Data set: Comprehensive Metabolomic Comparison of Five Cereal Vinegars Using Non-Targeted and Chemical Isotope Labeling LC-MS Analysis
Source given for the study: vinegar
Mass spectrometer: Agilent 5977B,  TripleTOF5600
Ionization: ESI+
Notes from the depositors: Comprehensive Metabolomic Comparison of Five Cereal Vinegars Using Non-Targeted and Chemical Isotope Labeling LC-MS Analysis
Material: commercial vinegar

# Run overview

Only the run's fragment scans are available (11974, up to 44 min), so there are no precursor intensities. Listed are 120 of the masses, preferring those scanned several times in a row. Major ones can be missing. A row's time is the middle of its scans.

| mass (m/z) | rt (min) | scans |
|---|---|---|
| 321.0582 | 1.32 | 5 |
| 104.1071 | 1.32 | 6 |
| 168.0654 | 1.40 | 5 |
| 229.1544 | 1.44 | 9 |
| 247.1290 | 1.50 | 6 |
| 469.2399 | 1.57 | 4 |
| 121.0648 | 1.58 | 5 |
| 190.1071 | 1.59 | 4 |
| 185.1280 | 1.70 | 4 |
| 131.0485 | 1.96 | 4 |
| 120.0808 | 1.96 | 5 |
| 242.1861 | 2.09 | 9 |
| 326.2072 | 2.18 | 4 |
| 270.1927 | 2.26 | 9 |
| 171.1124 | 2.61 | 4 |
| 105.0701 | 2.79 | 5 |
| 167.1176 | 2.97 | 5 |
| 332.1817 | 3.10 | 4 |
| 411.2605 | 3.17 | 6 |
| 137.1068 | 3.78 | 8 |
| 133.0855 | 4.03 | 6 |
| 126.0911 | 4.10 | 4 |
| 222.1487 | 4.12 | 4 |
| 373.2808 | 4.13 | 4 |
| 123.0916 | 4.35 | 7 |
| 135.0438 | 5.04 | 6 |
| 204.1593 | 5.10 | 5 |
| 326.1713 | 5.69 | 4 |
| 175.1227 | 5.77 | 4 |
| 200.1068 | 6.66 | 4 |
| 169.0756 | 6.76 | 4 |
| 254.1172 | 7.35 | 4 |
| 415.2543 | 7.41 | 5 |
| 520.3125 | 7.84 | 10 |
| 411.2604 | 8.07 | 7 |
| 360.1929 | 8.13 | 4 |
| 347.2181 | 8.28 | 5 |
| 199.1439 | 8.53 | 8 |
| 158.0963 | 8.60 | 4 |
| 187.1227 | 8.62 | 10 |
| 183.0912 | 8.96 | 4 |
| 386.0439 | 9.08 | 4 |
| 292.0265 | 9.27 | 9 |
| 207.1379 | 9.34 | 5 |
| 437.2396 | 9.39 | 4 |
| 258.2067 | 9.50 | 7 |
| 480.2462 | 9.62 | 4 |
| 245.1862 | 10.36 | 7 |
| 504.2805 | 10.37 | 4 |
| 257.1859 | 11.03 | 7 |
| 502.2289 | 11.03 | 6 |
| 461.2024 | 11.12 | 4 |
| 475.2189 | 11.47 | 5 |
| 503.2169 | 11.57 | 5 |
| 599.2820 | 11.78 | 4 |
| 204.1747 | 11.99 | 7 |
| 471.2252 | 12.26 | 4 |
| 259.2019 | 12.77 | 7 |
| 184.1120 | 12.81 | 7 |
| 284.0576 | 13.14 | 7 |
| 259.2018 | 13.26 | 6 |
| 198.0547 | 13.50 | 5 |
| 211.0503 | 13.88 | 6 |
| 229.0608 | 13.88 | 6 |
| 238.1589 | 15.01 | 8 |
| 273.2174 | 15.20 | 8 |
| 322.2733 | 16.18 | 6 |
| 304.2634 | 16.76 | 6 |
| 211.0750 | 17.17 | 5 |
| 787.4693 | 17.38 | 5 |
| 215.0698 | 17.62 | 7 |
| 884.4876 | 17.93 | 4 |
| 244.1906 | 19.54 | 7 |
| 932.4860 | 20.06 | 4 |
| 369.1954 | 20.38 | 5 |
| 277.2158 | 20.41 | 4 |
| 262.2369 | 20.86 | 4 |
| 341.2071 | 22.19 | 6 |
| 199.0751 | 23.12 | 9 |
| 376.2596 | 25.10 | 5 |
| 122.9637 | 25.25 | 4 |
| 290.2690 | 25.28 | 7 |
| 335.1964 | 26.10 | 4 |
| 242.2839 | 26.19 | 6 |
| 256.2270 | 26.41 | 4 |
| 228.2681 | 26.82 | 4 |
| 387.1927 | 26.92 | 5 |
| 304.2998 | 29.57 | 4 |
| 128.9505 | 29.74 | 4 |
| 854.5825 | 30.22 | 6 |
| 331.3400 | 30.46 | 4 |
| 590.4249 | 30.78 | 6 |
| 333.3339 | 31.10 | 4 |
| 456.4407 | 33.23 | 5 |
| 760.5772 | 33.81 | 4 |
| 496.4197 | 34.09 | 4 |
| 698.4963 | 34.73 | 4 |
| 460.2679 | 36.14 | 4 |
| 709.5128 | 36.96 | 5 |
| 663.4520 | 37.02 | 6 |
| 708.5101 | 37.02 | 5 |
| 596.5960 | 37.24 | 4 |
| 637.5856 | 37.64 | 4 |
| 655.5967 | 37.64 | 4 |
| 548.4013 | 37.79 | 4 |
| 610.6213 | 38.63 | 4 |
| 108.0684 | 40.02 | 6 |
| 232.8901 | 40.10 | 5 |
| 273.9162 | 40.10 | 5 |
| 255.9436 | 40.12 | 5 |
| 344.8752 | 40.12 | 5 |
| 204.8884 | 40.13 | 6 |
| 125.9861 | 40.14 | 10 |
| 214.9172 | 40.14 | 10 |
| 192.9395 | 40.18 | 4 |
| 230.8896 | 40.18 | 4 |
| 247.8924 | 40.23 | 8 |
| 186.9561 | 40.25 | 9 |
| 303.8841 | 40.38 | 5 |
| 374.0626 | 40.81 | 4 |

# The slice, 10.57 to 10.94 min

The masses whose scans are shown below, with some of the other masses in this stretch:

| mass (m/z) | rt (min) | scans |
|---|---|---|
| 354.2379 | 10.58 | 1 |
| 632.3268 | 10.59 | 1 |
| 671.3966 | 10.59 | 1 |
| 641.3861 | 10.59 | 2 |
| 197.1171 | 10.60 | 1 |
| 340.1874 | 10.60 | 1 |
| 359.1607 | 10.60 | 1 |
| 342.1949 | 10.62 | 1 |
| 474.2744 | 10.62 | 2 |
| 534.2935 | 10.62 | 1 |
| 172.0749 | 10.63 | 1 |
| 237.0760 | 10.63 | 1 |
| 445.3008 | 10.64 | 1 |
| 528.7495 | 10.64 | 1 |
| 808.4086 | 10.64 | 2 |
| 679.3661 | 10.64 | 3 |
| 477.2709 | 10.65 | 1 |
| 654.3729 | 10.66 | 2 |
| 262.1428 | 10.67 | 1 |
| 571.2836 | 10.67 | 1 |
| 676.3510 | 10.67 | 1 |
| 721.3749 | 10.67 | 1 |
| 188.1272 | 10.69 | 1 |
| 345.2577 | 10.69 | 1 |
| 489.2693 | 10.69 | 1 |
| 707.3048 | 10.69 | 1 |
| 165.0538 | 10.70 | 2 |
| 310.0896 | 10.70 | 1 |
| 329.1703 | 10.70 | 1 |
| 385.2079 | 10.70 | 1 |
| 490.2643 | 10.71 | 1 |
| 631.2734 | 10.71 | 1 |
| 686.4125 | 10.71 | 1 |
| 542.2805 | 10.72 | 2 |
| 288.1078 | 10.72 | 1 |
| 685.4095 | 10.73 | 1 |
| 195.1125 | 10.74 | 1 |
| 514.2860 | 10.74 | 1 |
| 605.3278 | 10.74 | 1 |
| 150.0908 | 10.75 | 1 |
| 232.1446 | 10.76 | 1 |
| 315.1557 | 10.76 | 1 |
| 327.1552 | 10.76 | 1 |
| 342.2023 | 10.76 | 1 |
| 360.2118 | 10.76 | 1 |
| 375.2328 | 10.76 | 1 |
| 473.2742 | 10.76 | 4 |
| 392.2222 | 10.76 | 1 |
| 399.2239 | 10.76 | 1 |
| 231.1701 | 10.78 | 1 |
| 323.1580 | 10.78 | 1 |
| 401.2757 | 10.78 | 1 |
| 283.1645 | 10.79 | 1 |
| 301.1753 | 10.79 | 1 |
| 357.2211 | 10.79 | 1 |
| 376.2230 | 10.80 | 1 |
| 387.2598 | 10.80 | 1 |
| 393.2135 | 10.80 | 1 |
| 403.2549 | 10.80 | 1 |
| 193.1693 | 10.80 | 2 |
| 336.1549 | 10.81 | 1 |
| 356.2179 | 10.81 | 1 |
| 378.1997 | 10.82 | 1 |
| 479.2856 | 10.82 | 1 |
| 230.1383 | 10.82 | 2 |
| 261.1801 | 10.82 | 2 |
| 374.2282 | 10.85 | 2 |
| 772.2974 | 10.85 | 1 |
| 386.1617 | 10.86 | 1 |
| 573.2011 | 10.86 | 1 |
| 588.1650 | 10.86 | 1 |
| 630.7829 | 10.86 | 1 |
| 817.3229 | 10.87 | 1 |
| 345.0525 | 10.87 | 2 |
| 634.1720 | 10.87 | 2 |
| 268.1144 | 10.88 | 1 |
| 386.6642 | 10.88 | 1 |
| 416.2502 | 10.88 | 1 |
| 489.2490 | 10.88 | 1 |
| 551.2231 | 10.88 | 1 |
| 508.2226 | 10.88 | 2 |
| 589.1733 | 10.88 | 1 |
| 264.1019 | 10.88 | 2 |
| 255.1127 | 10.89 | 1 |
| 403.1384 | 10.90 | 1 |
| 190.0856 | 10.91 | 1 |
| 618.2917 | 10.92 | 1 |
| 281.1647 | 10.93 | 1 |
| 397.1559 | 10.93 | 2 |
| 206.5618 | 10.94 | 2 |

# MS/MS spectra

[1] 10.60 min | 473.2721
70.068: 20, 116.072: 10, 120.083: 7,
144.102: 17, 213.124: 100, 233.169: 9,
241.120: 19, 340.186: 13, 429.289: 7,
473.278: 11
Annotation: Ion C25H37N4O5+, likely [M+H]+ of C25H36N4O5; structure open. A better scan would help confirm this.
Candidates for C25H36N4O5 [M+H]+, with the chance of each:
Ile-Phe-Pro-Pro, CCC(C)C(N)C(=O)NC(Cc1ccccc1)C(=O)N1CCCC1C(=O)N1CCCC1C(=O)O: 0.11
CCC(C)C(NC(=O)C(N)Cc1ccccc1)C(=O)N1CCCC1C(=O)N1CCCC1C(=O)O (in silico): 0.04
none of these: 0.85
Peak assignments:
116.072 C5H10NO2+
144.102 C7H14NO2+
213.124 C10H17N2O3+
241.120 C11H17N2O4+
340.186 C16H26N3O5+
429.289 C24H37N4O3+ (CO2 lost)
473.278 precursor

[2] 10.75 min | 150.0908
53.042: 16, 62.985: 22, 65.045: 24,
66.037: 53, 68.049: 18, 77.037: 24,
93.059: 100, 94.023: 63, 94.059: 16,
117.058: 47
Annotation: By mass alone: 68.049 C4H6N+. No confident formula. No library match.

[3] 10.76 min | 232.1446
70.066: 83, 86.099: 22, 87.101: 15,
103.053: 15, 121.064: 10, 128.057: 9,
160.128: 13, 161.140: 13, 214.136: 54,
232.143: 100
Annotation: Neutral losses: H2O to 214.136. By mass alone: 70.066 C4H8N+. Possible markers: 70.066 (proline immonium). No confident formula. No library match.

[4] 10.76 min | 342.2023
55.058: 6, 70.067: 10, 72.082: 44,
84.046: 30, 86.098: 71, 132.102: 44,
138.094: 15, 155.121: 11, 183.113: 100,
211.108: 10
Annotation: Tentative composition C16H28N3O5+. This ion alone may not settle the call.

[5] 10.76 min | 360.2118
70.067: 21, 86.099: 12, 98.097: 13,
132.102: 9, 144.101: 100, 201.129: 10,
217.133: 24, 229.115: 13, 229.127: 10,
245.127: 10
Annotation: Tentative composition C16H30N3O6+. May be an in-source fragment.
Peak assignments:
98.097 C6H12N+
132.102 C6H14NO2+
144.101 C7H14NO2+
201.129 C14H17O+
217.133 C13H17N2O+
245.127 C14H17N2O2+

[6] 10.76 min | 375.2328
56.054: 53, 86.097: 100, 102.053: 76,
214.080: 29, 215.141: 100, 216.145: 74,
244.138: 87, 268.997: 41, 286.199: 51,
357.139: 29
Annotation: By mass alone: 86.097 C5H12N+. Possible markers: 86.097 (leucine or isoleucine immonium). No confident formula. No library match.

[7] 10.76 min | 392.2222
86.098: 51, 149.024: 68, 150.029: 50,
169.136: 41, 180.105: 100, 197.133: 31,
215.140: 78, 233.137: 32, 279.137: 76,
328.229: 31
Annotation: Ion C17H34N3O5S+, likely [M+H]+ of C17H33N3O5S; structure open. Class: Polypeptides.
Peak assignments:
149.024 C8H5O3+
150.029 C6H4N3O2+
180.105 C7H18NO2S+
197.133 C15H17+
215.140 C10H19N2O3+
279.137 C11H23N2O4S+

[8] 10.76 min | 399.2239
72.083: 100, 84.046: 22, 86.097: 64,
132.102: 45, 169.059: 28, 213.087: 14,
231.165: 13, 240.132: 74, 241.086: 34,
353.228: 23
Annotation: Ion C18H31N4O6+, likely [M+H]+ of C18H30N4O6; structure open.
Peak assignments:
86.097 C5H12N+
132.102 C6H14NO2+
213.087 C9H13N2O4+
241.086 C15H13O3+

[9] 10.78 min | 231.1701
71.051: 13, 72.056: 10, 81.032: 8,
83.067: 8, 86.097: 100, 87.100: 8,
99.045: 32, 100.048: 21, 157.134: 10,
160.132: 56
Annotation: Ion C11H23N2O3+, likely [M+H]+ of C11H22N2O3; structure open. Class: Carboxylic acids and derivatives.
Candidates for C11H22N2O3 [M+H]+, with the chance of each:
ethyl 2-[[(2S)-2-aminopropanoyl]amino]-3-methylpentanoate, CCOC(=O)C(NC(=O)C(C)N)C(C)CC: 0.13
none of these: 0.87
Peak assignments:
86.097 C5H12N+
99.045 C5H7O2+
157.134 C8H17N2O+ (C3H6O2 lost)
160.132 C8H18NO2+ (C3H5NO lost)

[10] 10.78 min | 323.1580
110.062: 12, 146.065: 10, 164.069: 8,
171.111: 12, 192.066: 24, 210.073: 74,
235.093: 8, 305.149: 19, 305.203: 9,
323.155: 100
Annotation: Neutral losses: H2O to 305.149. No confident formula. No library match.

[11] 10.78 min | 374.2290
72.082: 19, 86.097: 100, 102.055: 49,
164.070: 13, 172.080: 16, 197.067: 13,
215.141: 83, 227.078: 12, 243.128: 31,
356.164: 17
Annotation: Tentative composition C17H32N3O6+. This ion alone may not settle the call.
Peak assignments:
72.082 C4H10N+
86.097 C5H12N+
102.055 C4H8NO2+
164.070 C9H10NO2+
197.067 C9H11NO4+•
227.078 C10H13NO5+•

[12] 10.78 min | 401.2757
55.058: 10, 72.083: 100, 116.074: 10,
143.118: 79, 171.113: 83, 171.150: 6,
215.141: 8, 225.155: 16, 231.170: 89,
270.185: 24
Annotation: Ion C19H37N4O5+, likely [M+H]+ of C19H36N4O5; structure open.
Candidates for C19H36N4O5 [M+H]+, with the chance of each:
CC(C)CC(NC(=O)C(NC(=O)C(C)NC(=O)C(N)C(C)C)C(C)C)C(=O)O (in silico): 0.14
CCC(C)C(NC(=O)C(NC(=O)C(C)NC(=O)C(N)C(C)C)C(C)C)C(=O)O: 0.11
none of these: 0.75
Peak assignments:
143.118 C7H15N2O+
171.113 C8H15N2O2+
171.150 C9H19N2O+
215.141 C10H19N2O3+
225.155 C7H21N4O4+
231.170 C11H23N2O3+
270.185 C18H24NO+

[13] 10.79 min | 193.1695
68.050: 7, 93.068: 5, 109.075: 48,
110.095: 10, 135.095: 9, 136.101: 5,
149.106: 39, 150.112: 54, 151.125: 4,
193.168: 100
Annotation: By mass alone: 68.050 C4H6N+. No confident formula. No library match.

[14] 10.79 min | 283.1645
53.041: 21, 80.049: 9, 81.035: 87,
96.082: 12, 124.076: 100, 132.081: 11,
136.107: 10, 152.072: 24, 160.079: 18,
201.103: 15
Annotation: Tentative composition C14H23N2O4+.
Peak assignments:
80.049 C5H6N+
96.082 C6H10N+
124.076 C7H10NO+
132.081 C9H10N+
152.072 C8H10NO2+
201.103 C12H13N2O+

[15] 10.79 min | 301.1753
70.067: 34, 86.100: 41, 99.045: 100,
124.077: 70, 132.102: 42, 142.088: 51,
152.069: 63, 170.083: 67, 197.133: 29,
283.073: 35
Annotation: Ion C14H25N2O5+, likely [M+H]+ of C14H24N2O5; structure open.
Peak assignments:
99.045 C5H7O2+
124.077 C7H10NO+
132.102 C6H14NO2+
142.088 C7H12NO2+
170.083 C11H10N2+•

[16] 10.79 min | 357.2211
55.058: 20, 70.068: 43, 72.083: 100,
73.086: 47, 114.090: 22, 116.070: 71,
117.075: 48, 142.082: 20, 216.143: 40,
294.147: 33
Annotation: The ion is C17H30N3O5+. What was isolated is the M+1 isotope of that ion.

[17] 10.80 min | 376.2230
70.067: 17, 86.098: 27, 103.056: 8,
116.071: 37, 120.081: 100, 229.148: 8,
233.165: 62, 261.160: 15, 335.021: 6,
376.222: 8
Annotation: Tentatively Leu-Phe-Pro, CC(C)CC(N)C(=O)NC(Cc1ccccc1)C(=O)N1CCCC1C(=O)O or a related isomer (C20H29N3O4, [M+H]+).
Candidates for C20H29N3O4 [M+H]+, with the chance of each:
Leu-Phe-Pro, CC(C)CC(N)C(=O)NC(Cc1ccccc1)C(=O)N1CCCC1C(=O)O: 0.25
Ile-Phe-Pro, CCC(C)C(N)C(=O)NC(Cc1ccccc1)C(=O)N1CCCC1C(=O)O: 0.09
Phe-Leu-Pro, CC(C)CC(NC(=O)C(N)Cc1ccccc1)C(=O)N1CCCC1C(=O)O: 0.04
Phe-Ile-Pro, CCC(C)C(NC(=O)C(N)Cc1ccccc1)C(=O)N1CCCC1C(=O)O: 0.04
none of these: 0.58
Peak assignments:
86.098 C5H12N+
116.071 C5H10NO2+
120.081 C8H10N+
233.165 C14H21N2O+
261.160 C15H21N2O2+
376.222 precursor

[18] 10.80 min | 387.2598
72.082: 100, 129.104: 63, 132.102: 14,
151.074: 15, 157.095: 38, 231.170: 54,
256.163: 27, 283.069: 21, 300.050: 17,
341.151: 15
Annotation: The ion is C18H35N4O5+. This ion alone may not settle the call.

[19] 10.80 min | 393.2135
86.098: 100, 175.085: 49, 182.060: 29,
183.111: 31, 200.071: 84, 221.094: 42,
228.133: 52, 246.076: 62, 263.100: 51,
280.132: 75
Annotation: The ion is C19H29N4O5+. Class: Polypeptides.
Peak assignments:
182.060 C12H8NO+
200.071 C12H10NO2+
221.094 C11H13N2O3+
228.133 C10H18N3O3+
246.076 C13H12NO4+

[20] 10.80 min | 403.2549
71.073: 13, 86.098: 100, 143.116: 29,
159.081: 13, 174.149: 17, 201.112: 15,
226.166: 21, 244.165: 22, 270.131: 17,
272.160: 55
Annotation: Tentative composition C18H35N4O6+.
Peak assignments:
159.081 C11H11O+
174.149 C9H20NO2+
201.112 C10H17O4+
244.165 C11H22N3O3+
270.131 C11H18N4O4+•
272.160 C12H22N3O4+

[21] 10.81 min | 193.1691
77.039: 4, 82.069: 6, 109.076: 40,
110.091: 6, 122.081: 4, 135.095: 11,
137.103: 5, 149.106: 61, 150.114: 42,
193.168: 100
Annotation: By mass alone: 109.076 C6H9N2+, 77.039 C6H5+. No confident formula. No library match.

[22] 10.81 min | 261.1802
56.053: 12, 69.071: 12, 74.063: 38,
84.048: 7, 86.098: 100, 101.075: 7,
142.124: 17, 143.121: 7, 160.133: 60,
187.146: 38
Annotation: By mass alone: 142.124 C8H16NO+, 69.071 C5H9+. No confident formula. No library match.

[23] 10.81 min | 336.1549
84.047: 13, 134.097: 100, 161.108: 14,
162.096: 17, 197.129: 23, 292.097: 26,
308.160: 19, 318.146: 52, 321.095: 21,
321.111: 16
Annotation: Ion C16H22N3O5+, likely [M+H]+ of C16H21N3O5; structure open.
Peak assignments:
134.097 C9H12N+
161.108 C10H13N2+
197.129 C10H17N2O2+
308.160 C15H22N3O4+ (CO lost)
318.146 C16H20N3O4+ (H2O lost)

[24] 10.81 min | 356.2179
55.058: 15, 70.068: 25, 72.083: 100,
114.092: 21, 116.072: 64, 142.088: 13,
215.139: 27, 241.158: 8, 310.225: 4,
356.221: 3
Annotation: Ion C17H30N3O5+, likely [M+H]+ of C17H29N3O5; structure open. Much of the strong signal is not assigned to this ion.

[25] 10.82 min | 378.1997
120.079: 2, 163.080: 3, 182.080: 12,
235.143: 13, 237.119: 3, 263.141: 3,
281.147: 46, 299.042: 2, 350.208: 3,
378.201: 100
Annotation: Ion C17H29N3NaO5+, likely [M+Na]+ of C17H29N3O5; structure open. Class: Carboxylic acids and derivatives.
Peak assignments:
120.079 C6H11NNa+
182.080 C7H13NNaO3+
263.141 C14H19N2O3+
281.147 C12H22N2NaO4+ (C5H7NO lost)
350.208 C16H29N3NaO4+ (CO lost)
378.201 precursor

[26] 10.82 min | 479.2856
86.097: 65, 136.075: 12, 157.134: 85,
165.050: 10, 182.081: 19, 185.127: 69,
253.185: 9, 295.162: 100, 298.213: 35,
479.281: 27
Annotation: Ion C24H39N4O6+, likely [M+H]+ of C24H38N4O6; structure open. Class: Polypeptides.
Candidates for C24H38N4O6 [M+H]+, with the chance of each:
CCC(C)C(NC(=O)C(C)N)C(=O)NC(C(=O)NC(Cc1ccc(O)cc1)C(=O)O)C(C)CC (in silico): 0.07
CCC(C)C(NC(=O)C(C)N)C(=O)NC(CC(C)C)C(=O)NC(Cc1ccc(O)cc1)C(=O)O (in silico): 0.03
none of these: 0.90
Peak assignments:
86.097 C5H12N+
157.134 C8H17N2O+
165.050 C4H9N2O5+
182.081 C9H12NO3+
295.162 C10H23N4O6+
298.213 C15H28N3O3+

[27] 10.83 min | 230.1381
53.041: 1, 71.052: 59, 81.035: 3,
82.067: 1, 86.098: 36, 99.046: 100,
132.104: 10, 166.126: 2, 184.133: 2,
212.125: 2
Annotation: Tentative composition C11H20NO4+. The call may need more than this one scan. Much of the strong signal is not assigned to this ion.

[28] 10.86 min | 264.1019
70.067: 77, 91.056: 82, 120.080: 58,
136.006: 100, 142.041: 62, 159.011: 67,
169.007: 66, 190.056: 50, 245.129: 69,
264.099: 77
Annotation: No confident formula. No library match.

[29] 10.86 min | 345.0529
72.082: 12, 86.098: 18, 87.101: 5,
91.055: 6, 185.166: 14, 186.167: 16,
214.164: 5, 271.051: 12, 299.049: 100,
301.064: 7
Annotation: Neutral losses: CH2O2 to 299.049. Ranked ion formulas (unconfirmed): C16H13N2O5S+ 0.73. Top candidate: [M+H]+ of C16H12N2O5S. If C16H13N2O5S+: assigned product ions: 301.064 C15H13N2O3S+, 299.049 C15H11N2O3S+, 91.055 C7H7+. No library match.

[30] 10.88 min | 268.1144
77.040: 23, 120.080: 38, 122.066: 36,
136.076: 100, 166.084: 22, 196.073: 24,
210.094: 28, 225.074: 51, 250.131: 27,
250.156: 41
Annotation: No confident formula. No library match.

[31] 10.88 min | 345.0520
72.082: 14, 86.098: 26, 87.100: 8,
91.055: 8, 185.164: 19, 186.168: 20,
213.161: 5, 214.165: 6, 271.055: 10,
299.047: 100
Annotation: Neutral losses: CH2O2 to 299.047. By mass alone: 91.055 C7H7+. Ranked ion formulas (unconfirmed): C16H13N2O5S+ 0.11. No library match.

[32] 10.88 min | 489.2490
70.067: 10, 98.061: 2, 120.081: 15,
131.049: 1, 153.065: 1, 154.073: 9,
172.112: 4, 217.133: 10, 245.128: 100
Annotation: The ion is C28H33N4O4+. Class: Carboxylic acids and derivatives.
Peak assignments:
120.081 C8H10N+
172.112 C12H14N+
217.133 C13H17N2O+
245.128 C14H17N2O2+

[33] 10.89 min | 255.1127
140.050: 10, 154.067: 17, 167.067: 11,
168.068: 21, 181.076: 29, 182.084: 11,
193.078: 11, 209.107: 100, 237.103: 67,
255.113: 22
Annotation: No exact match. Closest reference: 3-(9H-pyrido(3,4-b)indol-1-yl)propanoic acid, O=C(O)CCc1nccc2c1[nH]c1ccccc12 ([M+H]+ 241.0972), shifted by +14.0157 (+CH2). That gives C15H14N2O2 ([M+H]+). The scaffold is a hypothesis.
Peak assignments:
140.050 C10H6N+
181.076 C12H9N2+ (C3H6O2 lost)
182.084 C12H10N2+•
209.107 C14H13N2+ (CH2O2 lost)
237.103 C15H13N2O+ (H2O lost)
255.113 precursor

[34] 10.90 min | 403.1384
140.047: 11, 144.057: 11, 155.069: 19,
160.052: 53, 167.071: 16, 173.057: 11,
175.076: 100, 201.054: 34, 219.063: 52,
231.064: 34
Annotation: Ion C21H23O8+, likely [M+H]+ of C21H22O8; structure open.
Peak assignments:
140.047 C7H8O3+•
144.057 C10H8O+•
160.052 C10H8O2+•
167.071 C9H11O3+
175.076 C11H11O2+
201.054 C12H9O3+
231.064 C13H11O4+

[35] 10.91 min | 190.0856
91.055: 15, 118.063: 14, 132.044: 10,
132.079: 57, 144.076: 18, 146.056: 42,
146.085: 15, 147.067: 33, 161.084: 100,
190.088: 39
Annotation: Tentative composition C11H12NO2+. The call may need more than this one scan.

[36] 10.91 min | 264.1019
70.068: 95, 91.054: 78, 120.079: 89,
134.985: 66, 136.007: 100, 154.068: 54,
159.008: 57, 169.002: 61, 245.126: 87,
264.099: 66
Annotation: By mass alone: 91.054 C7H7+. Possible markers: 91.054 (benzyl or tropylium). No confident formula. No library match.

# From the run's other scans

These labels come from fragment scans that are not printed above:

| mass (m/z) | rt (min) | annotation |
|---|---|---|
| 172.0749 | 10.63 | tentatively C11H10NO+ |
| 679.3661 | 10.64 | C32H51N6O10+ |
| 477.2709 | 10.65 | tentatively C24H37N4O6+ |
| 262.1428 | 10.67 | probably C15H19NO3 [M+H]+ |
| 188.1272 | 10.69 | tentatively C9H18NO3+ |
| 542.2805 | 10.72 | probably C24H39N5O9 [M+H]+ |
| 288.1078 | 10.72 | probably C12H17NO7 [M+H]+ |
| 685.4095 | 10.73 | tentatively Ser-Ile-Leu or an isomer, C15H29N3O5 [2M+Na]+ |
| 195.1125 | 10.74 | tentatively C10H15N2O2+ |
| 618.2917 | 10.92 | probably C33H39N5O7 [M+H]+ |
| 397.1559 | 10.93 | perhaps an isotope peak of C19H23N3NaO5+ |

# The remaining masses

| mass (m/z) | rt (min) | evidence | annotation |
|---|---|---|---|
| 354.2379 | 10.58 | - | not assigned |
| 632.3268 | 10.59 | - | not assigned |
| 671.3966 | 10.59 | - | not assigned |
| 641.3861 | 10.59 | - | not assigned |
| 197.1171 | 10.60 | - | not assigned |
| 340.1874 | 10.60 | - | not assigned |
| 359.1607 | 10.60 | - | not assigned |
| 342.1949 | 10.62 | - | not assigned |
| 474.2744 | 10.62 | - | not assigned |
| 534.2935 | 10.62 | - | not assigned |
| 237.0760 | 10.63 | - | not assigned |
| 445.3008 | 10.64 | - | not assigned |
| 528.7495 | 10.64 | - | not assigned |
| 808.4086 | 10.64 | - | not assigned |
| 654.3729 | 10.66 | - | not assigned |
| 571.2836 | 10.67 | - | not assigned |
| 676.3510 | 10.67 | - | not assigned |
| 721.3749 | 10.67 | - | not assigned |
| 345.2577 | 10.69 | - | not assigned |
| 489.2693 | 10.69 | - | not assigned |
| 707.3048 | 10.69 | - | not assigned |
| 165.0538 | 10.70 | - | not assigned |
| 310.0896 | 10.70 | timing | probably [M+Na]+ of the molecule that gives 288.1078 (C12H17NO7) |
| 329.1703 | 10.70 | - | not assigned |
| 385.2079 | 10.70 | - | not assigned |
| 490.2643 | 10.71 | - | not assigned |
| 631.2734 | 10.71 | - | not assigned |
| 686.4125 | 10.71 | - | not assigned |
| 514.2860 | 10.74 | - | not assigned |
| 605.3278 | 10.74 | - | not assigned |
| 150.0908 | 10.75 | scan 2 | not assigned |
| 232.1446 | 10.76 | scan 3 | not assigned |
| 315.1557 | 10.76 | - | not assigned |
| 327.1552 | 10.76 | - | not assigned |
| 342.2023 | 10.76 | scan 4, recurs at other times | tentatively C16H28N3O5+ (perhaps background, or a peak's tail) |
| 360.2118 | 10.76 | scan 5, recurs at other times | tentatively C16H30N3O6+ (perhaps background, or a peak's tail) |
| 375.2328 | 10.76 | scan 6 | not assigned |
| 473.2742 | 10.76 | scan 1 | probably C25H36N4O5 [M+H]+ |
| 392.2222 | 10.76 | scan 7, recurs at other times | probably C17H33N3O5S [M+H]+ (perhaps background, or a peak's tail) |
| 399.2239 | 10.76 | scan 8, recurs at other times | probably C18H30N4O6 [M+H]+ (perhaps background, or a peak's tail) |
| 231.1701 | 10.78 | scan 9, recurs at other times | probably C11H22N2O3 [M+H]+ (perhaps background, or a peak's tail) |
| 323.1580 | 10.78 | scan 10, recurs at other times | not assigned (perhaps background, or a peak's tail) |
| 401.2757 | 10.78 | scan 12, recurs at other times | probably C19H36N4O5 [M+H]+ (perhaps background, or a peak's tail) |
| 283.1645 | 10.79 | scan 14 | tentatively C14H23N2O4+ |
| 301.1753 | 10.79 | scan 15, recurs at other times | probably C14H24N2O5 [M+H]+ (perhaps background, or a peak's tail) |
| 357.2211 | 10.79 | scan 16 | perhaps an isotope peak of C17H30N3O5+ |
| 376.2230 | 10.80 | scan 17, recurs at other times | tentatively Leu-Phe-Pro or an isomer, C20H29N3O4 [M+H]+ (perhaps background, or a peak's tail) |
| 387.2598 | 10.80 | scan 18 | probably C18H35N4O5+ |
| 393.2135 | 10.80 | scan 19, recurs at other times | C19H29N4O5+ (perhaps background, or a peak's tail) |
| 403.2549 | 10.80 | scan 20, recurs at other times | tentatively C18H35N4O6+ (perhaps background, or a peak's tail) |
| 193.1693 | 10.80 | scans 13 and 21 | not assigned |
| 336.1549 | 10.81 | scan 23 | probably C16H21N3O5 [M+H]+ |
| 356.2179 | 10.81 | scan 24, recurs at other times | probably C17H29N3O5 [M+H]+ (the spectrum may be mixed) (perhaps background, or a peak's tail) |
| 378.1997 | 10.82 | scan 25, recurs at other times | probably C17H29N3O5 [M+Na]+ (perhaps background, or a peak's tail) |
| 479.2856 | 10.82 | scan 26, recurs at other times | probably C24H38N4O6 [M+H]+ (perhaps background, or a peak's tail) |
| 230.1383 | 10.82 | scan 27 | tentatively C11H20NO4+ (the spectrum may be mixed) |
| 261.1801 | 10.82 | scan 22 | not assigned |
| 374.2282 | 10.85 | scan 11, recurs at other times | tentatively C17H32N3O6+ (perhaps background, or a peak's tail) |
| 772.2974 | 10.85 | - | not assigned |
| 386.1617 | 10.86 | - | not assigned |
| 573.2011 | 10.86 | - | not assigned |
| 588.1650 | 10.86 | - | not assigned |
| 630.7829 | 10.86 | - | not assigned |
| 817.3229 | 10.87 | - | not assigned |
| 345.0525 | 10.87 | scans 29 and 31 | not assigned |
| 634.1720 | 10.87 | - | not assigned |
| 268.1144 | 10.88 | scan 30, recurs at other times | not assigned (perhaps background, or a peak's tail) |
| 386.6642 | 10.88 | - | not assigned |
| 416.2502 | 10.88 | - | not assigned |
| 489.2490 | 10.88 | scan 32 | C28H33N4O4+ |
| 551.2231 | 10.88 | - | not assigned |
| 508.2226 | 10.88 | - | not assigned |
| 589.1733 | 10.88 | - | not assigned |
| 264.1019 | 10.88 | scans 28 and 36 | not assigned |
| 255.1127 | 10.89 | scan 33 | probably C15H14N2O2 [M+H]+ |
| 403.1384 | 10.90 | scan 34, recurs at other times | probably C21H22O8 [M+H]+ (perhaps background, or a peak's tail) |
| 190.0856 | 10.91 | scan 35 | tentatively C11H12NO2+ |
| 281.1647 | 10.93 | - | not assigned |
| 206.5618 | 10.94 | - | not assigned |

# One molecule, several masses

- At 10.72 min, 2 masses probably come from one molecule, C12H17NO7: 288.1078 [M+H]+ and 310.0896 [M+Na]+.